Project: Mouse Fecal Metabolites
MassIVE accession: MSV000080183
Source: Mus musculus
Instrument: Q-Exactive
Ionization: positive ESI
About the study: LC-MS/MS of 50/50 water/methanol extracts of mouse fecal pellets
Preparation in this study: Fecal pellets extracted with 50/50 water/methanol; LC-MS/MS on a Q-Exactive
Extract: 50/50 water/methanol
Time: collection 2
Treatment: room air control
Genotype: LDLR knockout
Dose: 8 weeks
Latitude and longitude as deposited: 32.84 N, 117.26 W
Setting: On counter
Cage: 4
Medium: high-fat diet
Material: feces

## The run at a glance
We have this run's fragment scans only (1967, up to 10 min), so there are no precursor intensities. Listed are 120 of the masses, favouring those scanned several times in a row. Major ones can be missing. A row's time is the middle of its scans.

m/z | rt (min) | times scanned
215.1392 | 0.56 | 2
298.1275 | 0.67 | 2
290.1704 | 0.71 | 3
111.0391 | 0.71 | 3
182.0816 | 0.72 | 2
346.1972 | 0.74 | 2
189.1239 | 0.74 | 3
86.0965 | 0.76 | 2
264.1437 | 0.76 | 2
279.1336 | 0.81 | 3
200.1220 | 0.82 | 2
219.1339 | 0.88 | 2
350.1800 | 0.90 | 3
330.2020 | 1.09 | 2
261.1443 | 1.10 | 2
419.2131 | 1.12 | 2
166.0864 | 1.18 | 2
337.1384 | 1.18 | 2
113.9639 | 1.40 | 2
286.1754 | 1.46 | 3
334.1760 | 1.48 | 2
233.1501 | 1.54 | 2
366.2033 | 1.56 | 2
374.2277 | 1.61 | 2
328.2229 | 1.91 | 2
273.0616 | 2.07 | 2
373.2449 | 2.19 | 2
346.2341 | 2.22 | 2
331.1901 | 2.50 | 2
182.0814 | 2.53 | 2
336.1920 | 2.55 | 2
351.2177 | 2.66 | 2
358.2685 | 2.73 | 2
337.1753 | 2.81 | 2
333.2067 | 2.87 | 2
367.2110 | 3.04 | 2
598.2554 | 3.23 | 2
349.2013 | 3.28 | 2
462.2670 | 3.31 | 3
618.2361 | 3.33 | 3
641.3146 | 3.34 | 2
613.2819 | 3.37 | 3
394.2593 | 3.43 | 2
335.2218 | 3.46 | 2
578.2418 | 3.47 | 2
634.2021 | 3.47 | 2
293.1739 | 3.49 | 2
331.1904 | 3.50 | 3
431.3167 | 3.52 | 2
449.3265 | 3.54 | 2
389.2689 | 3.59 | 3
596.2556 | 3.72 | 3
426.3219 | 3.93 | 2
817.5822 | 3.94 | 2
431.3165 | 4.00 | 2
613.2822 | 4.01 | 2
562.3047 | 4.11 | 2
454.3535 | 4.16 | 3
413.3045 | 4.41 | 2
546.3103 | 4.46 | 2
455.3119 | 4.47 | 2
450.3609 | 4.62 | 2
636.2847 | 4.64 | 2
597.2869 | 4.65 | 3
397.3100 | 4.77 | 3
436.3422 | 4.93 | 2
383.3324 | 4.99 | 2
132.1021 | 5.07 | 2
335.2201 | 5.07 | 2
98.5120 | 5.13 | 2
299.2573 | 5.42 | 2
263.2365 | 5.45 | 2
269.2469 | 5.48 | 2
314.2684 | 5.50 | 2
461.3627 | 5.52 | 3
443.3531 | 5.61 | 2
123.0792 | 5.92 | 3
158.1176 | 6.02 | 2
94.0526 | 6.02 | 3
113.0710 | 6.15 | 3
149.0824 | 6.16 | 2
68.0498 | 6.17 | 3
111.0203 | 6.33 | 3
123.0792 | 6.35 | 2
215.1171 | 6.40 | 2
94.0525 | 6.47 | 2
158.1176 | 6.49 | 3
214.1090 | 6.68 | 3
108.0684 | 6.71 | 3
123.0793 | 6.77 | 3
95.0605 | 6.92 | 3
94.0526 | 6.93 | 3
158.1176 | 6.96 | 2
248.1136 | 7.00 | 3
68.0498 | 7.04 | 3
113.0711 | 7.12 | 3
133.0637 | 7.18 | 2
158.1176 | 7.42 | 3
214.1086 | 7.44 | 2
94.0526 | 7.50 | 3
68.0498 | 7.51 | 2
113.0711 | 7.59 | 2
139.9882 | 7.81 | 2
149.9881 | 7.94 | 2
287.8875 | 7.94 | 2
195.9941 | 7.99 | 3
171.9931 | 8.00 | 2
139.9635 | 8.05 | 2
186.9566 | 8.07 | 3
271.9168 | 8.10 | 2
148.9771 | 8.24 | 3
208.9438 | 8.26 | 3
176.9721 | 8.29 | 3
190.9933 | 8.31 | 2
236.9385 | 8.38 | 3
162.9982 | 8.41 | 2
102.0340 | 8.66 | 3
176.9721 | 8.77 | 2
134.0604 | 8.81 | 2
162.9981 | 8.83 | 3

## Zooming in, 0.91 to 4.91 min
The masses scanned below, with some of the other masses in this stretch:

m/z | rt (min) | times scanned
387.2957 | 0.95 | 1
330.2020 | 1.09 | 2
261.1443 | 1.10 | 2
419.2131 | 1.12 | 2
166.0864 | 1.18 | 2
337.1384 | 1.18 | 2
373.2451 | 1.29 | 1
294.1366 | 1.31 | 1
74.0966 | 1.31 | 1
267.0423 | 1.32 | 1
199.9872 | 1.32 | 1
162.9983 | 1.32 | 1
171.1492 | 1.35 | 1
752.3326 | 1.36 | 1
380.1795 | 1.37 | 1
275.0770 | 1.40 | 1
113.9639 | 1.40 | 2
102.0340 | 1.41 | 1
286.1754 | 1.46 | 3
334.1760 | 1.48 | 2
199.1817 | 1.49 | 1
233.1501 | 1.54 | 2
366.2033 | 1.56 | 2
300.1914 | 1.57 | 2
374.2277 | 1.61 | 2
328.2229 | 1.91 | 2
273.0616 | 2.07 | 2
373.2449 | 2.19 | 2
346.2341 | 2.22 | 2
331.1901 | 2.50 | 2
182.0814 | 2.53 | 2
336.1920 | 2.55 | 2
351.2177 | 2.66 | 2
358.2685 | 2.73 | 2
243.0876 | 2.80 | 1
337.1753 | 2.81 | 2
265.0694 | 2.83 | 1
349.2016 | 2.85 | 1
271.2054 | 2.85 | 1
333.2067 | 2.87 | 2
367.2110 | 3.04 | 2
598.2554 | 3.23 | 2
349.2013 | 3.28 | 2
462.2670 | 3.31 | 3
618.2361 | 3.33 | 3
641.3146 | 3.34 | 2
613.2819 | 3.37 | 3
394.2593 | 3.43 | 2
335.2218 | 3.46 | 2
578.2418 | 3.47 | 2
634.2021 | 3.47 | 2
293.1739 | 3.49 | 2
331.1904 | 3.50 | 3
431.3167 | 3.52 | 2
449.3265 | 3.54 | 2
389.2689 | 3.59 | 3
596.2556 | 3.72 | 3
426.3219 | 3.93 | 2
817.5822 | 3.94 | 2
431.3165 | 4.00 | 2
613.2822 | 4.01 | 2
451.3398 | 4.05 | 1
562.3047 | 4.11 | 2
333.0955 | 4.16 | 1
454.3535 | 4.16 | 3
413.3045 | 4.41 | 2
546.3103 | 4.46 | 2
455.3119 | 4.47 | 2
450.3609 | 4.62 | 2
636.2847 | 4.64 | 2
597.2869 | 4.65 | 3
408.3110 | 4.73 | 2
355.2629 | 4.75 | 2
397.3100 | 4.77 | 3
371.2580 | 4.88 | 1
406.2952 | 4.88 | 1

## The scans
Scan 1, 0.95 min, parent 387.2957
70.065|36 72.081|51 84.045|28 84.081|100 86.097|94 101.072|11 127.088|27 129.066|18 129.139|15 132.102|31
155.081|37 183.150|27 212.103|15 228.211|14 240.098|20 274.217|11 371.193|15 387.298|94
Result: Ion C19H39N4O4+, likely [M+H]+ of C19H38N4O4; structure open.
Peaks: m/z 70.065 C4H8N+; m/z 72.081 C4H10N+; m/z 84.045 C4H6NO+; m/z 84.081 C5H10N+; m/z 86.097 C5H12N+; m/z 101.072 C4H9N2O+; m/z 129.066 C5H9N2O2+; m/z 129.139 C7H17N2+; m/z 132.102 C6H14NO2+; m/z 155.081 C7H11N2O2+; m/z 183.150 C10H19N2O+; m/z 212.103 C9H14N3O3+; m/z 274.217 C18H28NO+; m/z 387.298 precursor

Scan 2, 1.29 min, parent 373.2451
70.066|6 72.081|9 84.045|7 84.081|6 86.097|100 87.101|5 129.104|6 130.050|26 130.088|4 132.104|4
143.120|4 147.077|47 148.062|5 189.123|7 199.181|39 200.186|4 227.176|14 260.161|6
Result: Tentatively Ile-Ile-Gln, CCC(C)C(N)C(=O)NC(C(=O)NC(CCC(N)=O)C(=O)O)C(C)CC or a related isomer (C17H32N4O5, [M+H]+).
Peaks: m/z 70.066 C4H8N+; m/z 72.081 C4H10N+; m/z 84.045 C4H6NO+; m/z 84.081 C5H10N+; m/z 86.097 C5H12N+; m/z 130.050 C5H8NO3+; m/z 147.077 C5H11N2O3+; m/z 189.123 C8H17N2O3+ (loss of C9H16N2O2); m/z 199.181 C11H23N2O+ (loss of C6H10N2O4); m/z 227.176 C12H23N2O2+ (loss of C5H10N2O3); m/z 260.161 C11H22N3O4+ (loss of C6H11NO)
Possible structures for C17H32N4O5 [M+H]+ (probability): Ile-Ile-Gln, CCC(C)C(N)C(=O)NC(C(=O)NC(CCC(N)=O)C(=O)O)C(C)CC (12%); Ile-Leu-Gln, CCC(C)C(N)C(=O)NC(CC(C)C)C(=O)NC(CCC(N)=O)C(=O)O (4%); Leu-Leu-Gln, CC(C)CC(N)C(=O)NC(CC(C)C)C(=O)NC(CCC(N)=O)C(=O)O (3%); not listed (81%)

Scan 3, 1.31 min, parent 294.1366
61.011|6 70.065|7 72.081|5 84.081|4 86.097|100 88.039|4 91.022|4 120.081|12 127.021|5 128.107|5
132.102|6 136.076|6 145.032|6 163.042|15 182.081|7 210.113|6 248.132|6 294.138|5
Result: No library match. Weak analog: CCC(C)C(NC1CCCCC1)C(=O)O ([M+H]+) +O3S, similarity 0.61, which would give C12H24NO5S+. Candidate ion formulas, none certain: C12H24NO5S+ 0.86. The first would be C12H23NO5S as [M+H]+. If C12H24NO5S+: fragment formulas: 248.132 C11H22NO3S+, 210.113 C11H16NO3+, 182.081 C9H12NO3+, 163.042 C6H11O3S+, 145.032 C6H9O2S+, 136.076 C8H10NO+, 132.102 C6H14NO2+, 128.107 C7H14NO+, 127.021 C6H7OS+, 120.081 C8H10N+, 88.039 C3H6NO2+, 86.097 C5H12N+, 84.081 C5H10N+, 72.081 C4H10N+, 70.065 C4H8N+, 61.011 C2H5S+.

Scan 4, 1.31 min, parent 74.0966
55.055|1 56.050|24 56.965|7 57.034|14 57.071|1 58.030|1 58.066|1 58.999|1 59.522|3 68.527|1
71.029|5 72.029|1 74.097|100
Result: Best ion formula, uncertain: C4H12N+.

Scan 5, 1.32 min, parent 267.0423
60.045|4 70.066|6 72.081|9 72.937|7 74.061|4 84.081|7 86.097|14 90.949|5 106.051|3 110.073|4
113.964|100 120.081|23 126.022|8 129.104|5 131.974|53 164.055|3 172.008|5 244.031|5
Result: Reads as iron adduct ion (FeC10H15N2O3+).

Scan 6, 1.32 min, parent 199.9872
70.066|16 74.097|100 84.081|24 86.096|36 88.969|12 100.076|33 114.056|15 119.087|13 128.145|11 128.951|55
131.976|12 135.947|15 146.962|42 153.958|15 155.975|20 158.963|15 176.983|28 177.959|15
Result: Reads as iron adduct ion (FeC5H8N2O3+). This scan alone may not settle the call.

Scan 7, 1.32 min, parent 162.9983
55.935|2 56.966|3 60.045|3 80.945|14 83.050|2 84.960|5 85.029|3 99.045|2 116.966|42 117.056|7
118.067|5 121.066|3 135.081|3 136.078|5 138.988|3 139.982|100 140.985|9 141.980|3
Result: Reads as inorganic or metal-containing ion.

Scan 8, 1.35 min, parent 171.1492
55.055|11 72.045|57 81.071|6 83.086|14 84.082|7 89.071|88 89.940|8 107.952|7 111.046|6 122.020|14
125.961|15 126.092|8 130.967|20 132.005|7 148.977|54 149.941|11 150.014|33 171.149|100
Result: Tentatively 3-Cyclohexyl-1,1-dimethylurea, CN(C)C(=O)NC1CCCCC1 or a related isomer (C9H18N2O, [M+H]+).
Peaks: m/z 55.055 C4H7+ (loss of C5H12N2O); m/z 72.045 C3H6NO+ (loss of C6H13N); m/z 81.071 C6H9+ (loss of C3H10N2O); m/z 83.086 C6H11+ (loss of C3H8N2O); m/z 84.082 C5H10N+ (loss of C4H9NO); m/z 89.071 C3H9N2O+ (loss of C6H10); m/z 126.092 C7H12NO+ (loss of C2H7N); m/z 171.149 precursor
Possible structures for C9H18N2O [M+H]+ (probability): 3-Cyclohexyl-1,1-dimethylurea, CN(C)C(=O)NC1CCCCC1 (42%); not listed (58%)

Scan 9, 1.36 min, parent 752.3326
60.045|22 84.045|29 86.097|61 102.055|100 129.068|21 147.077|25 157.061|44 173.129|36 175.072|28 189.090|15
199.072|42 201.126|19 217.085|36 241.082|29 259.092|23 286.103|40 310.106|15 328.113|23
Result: Best ion formula, uncertain: C29H50N7O16+.
Peaks: m/z 60.045 C2H6NO+; m/z 84.045 C4H6NO+; m/z 86.097 C5H12N+; m/z 102.055 C4H8NO2+; m/z 147.077 C5H11N2O3+; m/z 157.061 C6H9N2O3+; m/z 173.129 C8H17N2O2+; m/z 217.085 C13H13O3+; m/z 241.082 C10H13N2O5+; m/z 259.092 C10H15N2O6+; m/z 286.103 C11H16N3O6+

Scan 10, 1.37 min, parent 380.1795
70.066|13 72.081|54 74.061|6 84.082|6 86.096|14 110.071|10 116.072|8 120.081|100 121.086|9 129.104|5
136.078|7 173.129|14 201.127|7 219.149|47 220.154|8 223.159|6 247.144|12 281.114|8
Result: [M+H]+ of C18H25N3O6; probably Val-Phe-Asp, CC(C)C(N)C(=O)NC(Cc1ccccc1)C(=O)NC(CC(=O)O)C(=O)O or a near isomer.
Peaks: m/z 70.066 C4H8N+; m/z 72.081 C4H10N+; m/z 74.061 C3H8NO+; m/z 84.082 C5H10N+; m/z 86.096 C5H12N+; m/z 110.071 C5H8N3+; m/z 120.081 C8H10N+; m/z 173.129 C8H17N2O2+; m/z 201.127 C14H17O+ (loss of C4H9N3O5); m/z 219.149 C13H19N2O+ (loss of C5H7NO5); m/z 247.144 C14H19N2O2+ (loss of C4H7NO4); m/z 281.114 C13H17N2O5+ (loss of C5H9NO)

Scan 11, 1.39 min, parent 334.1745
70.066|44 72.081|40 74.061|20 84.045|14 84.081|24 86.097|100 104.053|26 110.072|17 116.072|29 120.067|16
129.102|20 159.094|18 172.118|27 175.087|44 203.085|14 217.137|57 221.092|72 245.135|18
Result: Best ion formula, uncertain: C17H24N3O4+. This scan alone may not settle the call.
Peaks: m/z 70.066 C4H8N+; m/z 72.081 C4H10N+; m/z 74.061 C3H8NO+; m/z 84.045 C4H6NO+; m/z 84.081 C5H10N+; m/z 86.097 C5H12N+; m/z 120.067 C7H8N2+•; m/z 129.102 C6H13N2O+; m/z 175.087 C10H11N2O+ (loss of C7H13NO3); m/z 203.085 C16H11+; m/z 221.092 C11H13N2O3+ (loss of C6H11NO)
Possible structures for C17H23N3O4 [M+H]+ (probability): CC(C)CC(NC(=O)C(N)CC1C(=O)Nc2ccccc21)C(=O)O (9%); CC(C)CC(N)C(=O)NC(CC1C(=O)Nc2ccccc21)C(=O)O (in silico) (5%); not listed (86%)

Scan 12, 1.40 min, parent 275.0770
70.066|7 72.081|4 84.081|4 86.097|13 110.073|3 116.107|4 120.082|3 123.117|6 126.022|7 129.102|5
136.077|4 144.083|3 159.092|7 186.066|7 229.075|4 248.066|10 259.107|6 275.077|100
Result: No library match. No formula scored well. Precursor loses HCN to 248.066. By mass alone: 84.081 C5H10N+, 72.081 C4H10N+, 70.066 C4H8N+. Commonly read as 84.081 (lysine or pipecolate immonium), 70.066 (proline immonium), though other structures fit.

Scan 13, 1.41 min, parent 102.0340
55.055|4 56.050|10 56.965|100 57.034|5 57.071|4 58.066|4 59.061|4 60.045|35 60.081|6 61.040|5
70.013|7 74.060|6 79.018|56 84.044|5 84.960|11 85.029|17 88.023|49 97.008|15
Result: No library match. No formula scored well.

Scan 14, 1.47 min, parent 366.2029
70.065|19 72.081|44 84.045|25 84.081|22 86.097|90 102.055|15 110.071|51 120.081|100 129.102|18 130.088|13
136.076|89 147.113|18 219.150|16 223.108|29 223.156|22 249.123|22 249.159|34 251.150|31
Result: Tentatively Leu-Tyr-Ala, CC(C)CC(N)C(=O)NC(Cc1ccc(O)cc1)C(=O)NC(C)C(=O)O or a related isomer (C18H27N3O5, [M+H]+).
Peaks: m/z 70.065 C4H8N+; m/z 72.081 C4H10N+; m/z 84.045 C4H6NO+; m/z 84.081 C5H10N+; m/z 86.097 C5H12N+; m/z 102.055 C4H8NO2+; m/z 110.071 C5H8N3+; m/z 120.081 C8H10N+; m/z 129.102 C6H13N2O+; m/z 136.076 C8H10NO+; m/z 147.113 C6H15N2O2+; m/z 219.150 C13H19N2O+ (loss of C5H9NO4); m/z 223.108 C11H15N2O3+ (loss of C7H13NO2); m/z 223.156 C13H21NO2+•; m/z 249.123 C13H17N2O3+ (loss of C5H11NO2); m/z 249.159 C14H21N2O2+ (loss of C4H7NO3); m/z 251.150 C14H21NO3+•
Possible structures for C18H27N3O5 [M+H]+ (probability): Leu-Tyr-Ala, CC(C)CC(N)C(=O)NC(Cc1ccc(O)cc1)C(=O)NC(C)C(=O)O (10%); Ile-Tyr-Ala, CCC(C)C(N)C(=O)NC(Cc1ccc(O)cc1)C(=O)NC(C)C(=O)O (6%); not listed (84%)

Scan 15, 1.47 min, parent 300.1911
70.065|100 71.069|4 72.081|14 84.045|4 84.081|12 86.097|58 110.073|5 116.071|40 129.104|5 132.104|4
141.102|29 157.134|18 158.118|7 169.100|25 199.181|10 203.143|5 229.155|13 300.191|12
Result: Tentatively Ala-Pro-Ile, CCC(C)C(NC(=O)C1CCCN1C(=O)C(C)N)C(=O)O or a related isomer (C14H25N3O4, [M+H]+).
Peaks: m/z 70.065 C4H8N+; m/z 72.081 C4H10N+; m/z 84.045 C4H6NO+; m/z 84.081 C5H10N+; m/z 86.097 C5H12N+; m/z 116.071 C5H10NO2+ (loss of C9H16N2O2); m/z 141.102 C7H13N2O+ (loss of C7H13NO3); m/z 157.134 C8H17N2O+ (loss of C6H9NO3); m/z 158.118 C8H16NO2+ (loss of C6H10N2O2); m/z 199.181 C11H23N2O+ (loss of C3H3NO3); m/z 229.155 C11H21N2O3+ (loss of C3H5NO); m/z 300.191 precursor
Possible structures for C14H25N3O4 [M+H]+ (probability): Ala-Pro-Ile, CCC(C)C(NC(=O)C1CCCN1C(=O)C(C)N)C(=O)O (11%); Ala-Pro-Leu, CC(C)CC(NC(=O)C1CCCN1C(=O)C(C)N)C(=O)O (5%); not listed (84%)

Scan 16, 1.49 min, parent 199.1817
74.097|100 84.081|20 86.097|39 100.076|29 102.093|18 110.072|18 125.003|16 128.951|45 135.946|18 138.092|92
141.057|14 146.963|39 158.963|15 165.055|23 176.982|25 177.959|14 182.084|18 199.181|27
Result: Ion C11H23N2O+, likely [M+H]+ of C11H22N2O; structure open. Much of the strong signal is not assigned to this ion.

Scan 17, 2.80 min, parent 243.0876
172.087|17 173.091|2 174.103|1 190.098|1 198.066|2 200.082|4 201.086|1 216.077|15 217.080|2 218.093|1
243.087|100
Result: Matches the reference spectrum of lumichrome. Formula C12H10N4O2, ion [M+H]+, structure O=c1[nH]c(=O)[nH]c2nc3cc(C)c(C)cc3nc12.
Peaks: m/z 172.087 C10H10N3+ (loss of C2HNO2); m/z 198.066 C11H8N3O+ (loss of CH3NO); m/z 200.082 C11H10N3O+ (loss of HNCO); m/z 216.077 C11H10N3O2+ (loss of HCN); m/z 243.087 precursor

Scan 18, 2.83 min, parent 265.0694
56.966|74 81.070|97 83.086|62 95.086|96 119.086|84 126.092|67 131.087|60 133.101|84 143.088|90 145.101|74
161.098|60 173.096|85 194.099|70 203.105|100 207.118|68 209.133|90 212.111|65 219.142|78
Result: Elutes with scan 17, and together they fit one molecule, C12H10N4O2, as [M+H]+ there and [M+Na]+ here. Without that clue: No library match. No formula scored well. By mass alone: 119.086 C9H11+, 95.086 C7H11+, 83.086 C6H11+, 81.070 C6H9+.

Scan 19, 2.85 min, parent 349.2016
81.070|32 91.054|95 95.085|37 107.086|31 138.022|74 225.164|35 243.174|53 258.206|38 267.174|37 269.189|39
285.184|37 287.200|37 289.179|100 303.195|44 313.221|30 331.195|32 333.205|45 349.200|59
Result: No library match. No formula scored well. Precursor loses CH2O2 to 303.195, C2H4O2 to 289.179, CH2O2 + H2O to 285.184. By mass alone: 107.086 C8H11+, 95.085 C7H11+, 91.054 C7H7+, 81.070 C6H9+. Commonly read as 91.054 (benzyl or tropylium), though other structures fit.

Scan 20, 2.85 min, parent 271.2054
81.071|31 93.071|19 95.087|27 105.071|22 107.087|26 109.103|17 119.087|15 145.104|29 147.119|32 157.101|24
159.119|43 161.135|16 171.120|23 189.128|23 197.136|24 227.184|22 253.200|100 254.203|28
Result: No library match. No formula scored well. By mass alone: 157.101 C12H13+, 81.071 C6H9+.

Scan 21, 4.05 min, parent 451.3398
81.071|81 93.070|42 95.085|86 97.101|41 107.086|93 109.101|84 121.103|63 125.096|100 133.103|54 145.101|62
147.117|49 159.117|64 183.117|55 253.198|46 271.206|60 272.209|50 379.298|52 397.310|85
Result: Best ion formula, uncertain: C27H47O5+. The call may need more than this one scan.

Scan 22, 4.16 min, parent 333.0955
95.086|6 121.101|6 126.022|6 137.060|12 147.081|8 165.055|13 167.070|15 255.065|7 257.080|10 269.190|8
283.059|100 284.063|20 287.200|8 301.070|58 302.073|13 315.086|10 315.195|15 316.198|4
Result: Best ion formula, uncertain: C17H17O7+. The call may need more than this one scan.
Peaks: m/z 95.086 C7H11+; m/z 121.101 C9H13+; m/z 137.060 C8H9O2+ (loss of C9H8O5); m/z 147.081 C10H11O+ (loss of C7H6O6); m/z 165.055 C9H9O3+ (loss of C8H8O4); m/z 167.070 C9H11O3+ (loss of C8H6O4); m/z 255.065 C15H11O4+ (loss of C2H6O3); m/z 257.080 C15H13O4+ (loss of C2H4O3); m/z 283.059 C16H11O5+; m/z 301.070 C16H13O6+ (loss of CH4O); m/z 315.086 C17H15O6+ (loss of H2O)

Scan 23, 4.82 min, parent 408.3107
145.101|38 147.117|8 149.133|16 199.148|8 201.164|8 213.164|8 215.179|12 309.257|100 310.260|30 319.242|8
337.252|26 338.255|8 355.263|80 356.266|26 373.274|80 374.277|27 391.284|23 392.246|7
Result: Level 3: C24H38O4 | [M+NH4]+ | 12-Ketolithocholic acid or isomer | CC(CCC(=O)O)C1CCC2C3CCC4CC(O)CCC4(C)C3CC(=O)C12C.
Peaks: m/z 145.101 C11H13+; m/z 147.117 C11H15+; m/z 149.133 C11H17+; m/z 199.148 C15H19+; m/z 201.164 C15H21+; m/z 213.164 C16H21+; m/z 215.179 C16H23+ (loss of C8H19NO4); m/z 309.257 C23H33+; m/z 337.252 C24H33O+; m/z 355.263 C24H35O2+ (loss of 2 H2O + NH3); m/z 373.274 C24H37O3+ (loss of H2O + NH3); m/z 391.284 C24H39O4+ (loss of NH3)

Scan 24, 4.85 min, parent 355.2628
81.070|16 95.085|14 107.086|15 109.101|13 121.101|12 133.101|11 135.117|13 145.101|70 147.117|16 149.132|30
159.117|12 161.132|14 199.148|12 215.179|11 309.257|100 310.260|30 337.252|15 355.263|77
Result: Comes out with scan 23, and together they fit one molecule, C24H38O4, as [M+NH4]+ there and [M+H-2H2O]+ here. So this ion is probably C24H35O2+.
Peaks: m/z 81.070 C6H9+; m/z 95.085 C7H11+; m/z 107.086 C8H11+; m/z 109.101 C8H13+; m/z 121.101 C9H13+; m/z 133.101 C10H13+; m/z 135.117 C10H15+; m/z 145.101 C11H13+; m/z 147.117 C11H15+; m/z 149.132 C11H17+; m/z 159.117 C12H15+ (loss of C12H20O2); m/z 161.132 C12H17+ (loss of C12H18O2); m/z 199.148 C15H19+ (loss of C9H16O2); m/z 215.179 C16H23+ (loss of C8H12O2); m/z 309.257 C23H33+ (loss of CH2O2); m/z 337.252 C24H33O+ (loss of H2O); m/z 355.263 precursor

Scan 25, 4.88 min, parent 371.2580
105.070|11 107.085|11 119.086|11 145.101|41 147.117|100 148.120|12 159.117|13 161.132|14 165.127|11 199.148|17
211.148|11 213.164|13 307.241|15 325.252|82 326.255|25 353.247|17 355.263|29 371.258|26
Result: Ion formula C24H35O3+; adduct and structure open.
Peaks: m/z 105.070 C8H9+; m/z 107.085 C8H11+; m/z 119.086 C9H11+; m/z 145.101 C11H13+; m/z 147.117 C11H15+; m/z 159.117 C12H15+; m/z 161.132 C12H17+; m/z 165.127 C11H17O+; m/z 199.148 C15H19+ (loss of C9H16O3); m/z 211.148 C16H19+ (loss of C8H16O3); m/z 213.164 C16H21+ (loss of C8H14O3); m/z 307.241 C23H31+ (loss of CH2O2 + H2O); m/z 325.252 C23H33O+ (loss of CH2O2); m/z 353.247 C24H33O2+ (loss of H2O); m/z 371.258 precursor

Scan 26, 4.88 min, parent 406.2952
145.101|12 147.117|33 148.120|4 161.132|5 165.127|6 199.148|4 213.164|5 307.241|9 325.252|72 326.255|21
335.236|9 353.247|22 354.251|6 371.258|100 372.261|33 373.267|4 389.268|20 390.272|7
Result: Ion C24H40NO4+, likely [M+NH4]+ of C24H36O4; structure open.
Peaks: m/z 145.101 C11H13+; m/z 147.117 C11H15+; m/z 161.132 C12H17+; m/z 165.127 C11H17O+; m/z 199.148 C15H19+; m/z 213.164 C16H21+ (loss of C8H19NO4); m/z 307.241 C23H31+; m/z 325.252 C23H33O+; m/z 335.236 C24H31O+; m/z 353.247 C24H33O2+ (loss of 2 H2O + NH3); m/z 371.258 C24H35O3+ (loss of H2O + NH3); m/z 389.268 C24H37O4+ (loss of NH3)
Possible structures for C24H36O4 [M+NH4]+ (probability): 3,12-Diketocholanic acid, CC(CCC(=O)O)C1CCC2C3CCC4CC(=O)CCC4(C)C3CC(=O)C12C (45%); 3,7-Diketocholanic acid, CC(CCC(=O)O)C1CCC2C3C(=O)CC4CC(=O)CCC4(C)C3CCC12C (7%); not listed (48%)

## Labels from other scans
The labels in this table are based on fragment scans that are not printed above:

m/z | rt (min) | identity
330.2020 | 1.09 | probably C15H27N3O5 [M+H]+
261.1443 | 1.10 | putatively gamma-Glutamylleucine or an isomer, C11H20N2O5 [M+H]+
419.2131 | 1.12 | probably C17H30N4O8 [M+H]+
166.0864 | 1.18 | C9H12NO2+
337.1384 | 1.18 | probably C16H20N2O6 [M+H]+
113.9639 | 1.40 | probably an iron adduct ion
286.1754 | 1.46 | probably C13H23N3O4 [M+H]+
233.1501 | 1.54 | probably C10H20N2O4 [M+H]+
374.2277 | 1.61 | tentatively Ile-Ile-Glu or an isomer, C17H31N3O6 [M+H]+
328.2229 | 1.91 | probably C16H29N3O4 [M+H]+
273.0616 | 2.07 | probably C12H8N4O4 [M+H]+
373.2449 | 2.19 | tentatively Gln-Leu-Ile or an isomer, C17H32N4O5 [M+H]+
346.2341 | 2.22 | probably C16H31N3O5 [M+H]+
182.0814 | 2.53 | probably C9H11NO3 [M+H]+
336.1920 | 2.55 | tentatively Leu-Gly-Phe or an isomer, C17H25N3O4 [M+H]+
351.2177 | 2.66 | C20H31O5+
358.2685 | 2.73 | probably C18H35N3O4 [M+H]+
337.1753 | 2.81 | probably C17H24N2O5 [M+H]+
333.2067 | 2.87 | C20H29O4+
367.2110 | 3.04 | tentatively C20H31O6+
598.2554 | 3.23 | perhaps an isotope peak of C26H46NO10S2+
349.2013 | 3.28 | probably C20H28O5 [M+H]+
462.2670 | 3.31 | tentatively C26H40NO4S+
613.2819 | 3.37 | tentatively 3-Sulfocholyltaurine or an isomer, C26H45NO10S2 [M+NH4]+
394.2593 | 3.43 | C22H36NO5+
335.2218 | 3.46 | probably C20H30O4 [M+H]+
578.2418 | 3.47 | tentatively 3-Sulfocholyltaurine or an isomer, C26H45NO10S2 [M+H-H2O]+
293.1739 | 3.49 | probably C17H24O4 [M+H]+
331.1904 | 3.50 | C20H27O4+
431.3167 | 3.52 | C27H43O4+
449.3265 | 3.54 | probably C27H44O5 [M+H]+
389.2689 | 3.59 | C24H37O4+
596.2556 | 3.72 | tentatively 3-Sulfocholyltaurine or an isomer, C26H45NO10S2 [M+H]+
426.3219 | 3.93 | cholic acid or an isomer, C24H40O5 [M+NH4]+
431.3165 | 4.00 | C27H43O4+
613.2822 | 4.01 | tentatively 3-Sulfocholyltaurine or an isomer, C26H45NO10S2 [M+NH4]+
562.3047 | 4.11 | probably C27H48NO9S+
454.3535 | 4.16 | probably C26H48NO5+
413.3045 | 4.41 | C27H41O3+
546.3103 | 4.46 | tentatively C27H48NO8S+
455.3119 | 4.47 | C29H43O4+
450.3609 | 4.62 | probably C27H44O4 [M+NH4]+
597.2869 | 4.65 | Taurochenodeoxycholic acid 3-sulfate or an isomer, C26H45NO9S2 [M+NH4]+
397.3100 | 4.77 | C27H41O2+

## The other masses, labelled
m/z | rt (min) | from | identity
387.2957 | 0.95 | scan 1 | probably C19H38N4O4 [M+H]+
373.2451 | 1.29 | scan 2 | tentatively Ile-Ile-Gln or an isomer, C17H32N4O5 [M+H]+
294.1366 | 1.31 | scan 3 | unassigned
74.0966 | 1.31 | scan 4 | tentatively C4H12N+
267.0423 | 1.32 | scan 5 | probably an iron adduct ion
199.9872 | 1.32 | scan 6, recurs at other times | probably an iron adduct ion (perhaps background, or a peak's tail)
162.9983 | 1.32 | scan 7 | probably an inorganic or metal-containing ion
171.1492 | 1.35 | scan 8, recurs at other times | tentatively 3-Cyclohexyl-1,1-dimethylurea or an isomer, C9H18N2O [M+H]+ (perhaps background, or a peak's tail)
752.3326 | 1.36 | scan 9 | tentatively C29H50N7O16+
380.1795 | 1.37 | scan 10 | likely Val-Phe-Asp or an isomer, C18H25N3O6 [M+H]+
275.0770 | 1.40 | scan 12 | unassigned
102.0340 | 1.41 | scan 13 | unassigned
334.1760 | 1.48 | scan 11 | tentatively C17H24N3O4+
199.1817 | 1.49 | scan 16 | probably C11H22N2O [M+H]+ (the spectrum may be mixed)
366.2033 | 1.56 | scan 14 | tentatively Leu-Tyr-Ala or an isomer, C18H27N3O5 [M+H]+
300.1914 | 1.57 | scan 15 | tentatively Ala-Pro-Ile or an isomer, C14H25N3O4 [M+H]+
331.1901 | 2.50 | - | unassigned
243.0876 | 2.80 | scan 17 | putatively lumichrome, C12H10N4O2 [M+H]+
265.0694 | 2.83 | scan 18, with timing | probably [M+Na]+ of the molecule that gives 243.0876 (putatively lumichrome)
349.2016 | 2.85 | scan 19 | unassigned
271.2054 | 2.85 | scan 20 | unassigned
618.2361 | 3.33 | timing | probably [M+Na]+ of the molecule that gives 613.2819 (tentatively 3-Sulfocholyltaurine or an isomer)
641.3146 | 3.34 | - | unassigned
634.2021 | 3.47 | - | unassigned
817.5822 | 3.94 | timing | probably [2M+H]+ of the molecule that gives 426.3219 (cholic acid or an isomer)
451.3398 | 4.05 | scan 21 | tentatively C27H47O5+
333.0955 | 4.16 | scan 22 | tentatively C17H17O7+
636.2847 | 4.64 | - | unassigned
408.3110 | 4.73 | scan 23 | tentatively 12-Ketolithocholic acid or an isomer, C24H38O4 [M+NH4]+
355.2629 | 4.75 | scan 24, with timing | probably [M+H-2H2O]+ of the molecule that gives 408.3110 (tentatively 12-Ketolithocholic acid or an isomer)
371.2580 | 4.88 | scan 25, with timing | probably [M+H-H2O]+ of the molecule that gives 406.2952 (C24H36O4)
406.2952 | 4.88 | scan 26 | probably C24H36O4 [M+NH4]+

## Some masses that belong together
- At 2.80 min, 2 masses probably come from one molecule, putatively lumichrome (C12H10N4O2): 243.0876 [M+H]+ and 265.0694 [M+Na]+.
- At 3.37 min, 2 masses probably come from one molecule, tentatively 3-Sulfocholyltaurine or an isomer (C26H45NO10S2): 613.2819 [M+NH4]+ and 618.2361 [M+Na]+.
- At 3.93 min, 2 masses probably come from one molecule, cholic acid or an isomer (C24H40O5): 426.3219 [M+NH4]+ and 817.5822 [2M+H]+.
- At 4.73 min, 2 masses probably come from one molecule, tentatively 12-Ketolithocholic acid or an isomer (C24H38O4): 408.3110 [M+NH4]+ and 355.2629 [M+H-2H2O]+.
- At 4.88 min, 2 masses probably come from one molecule, C24H36O4: 406.2952 [M+NH4]+ and 371.2580 [M+H-H2O]+.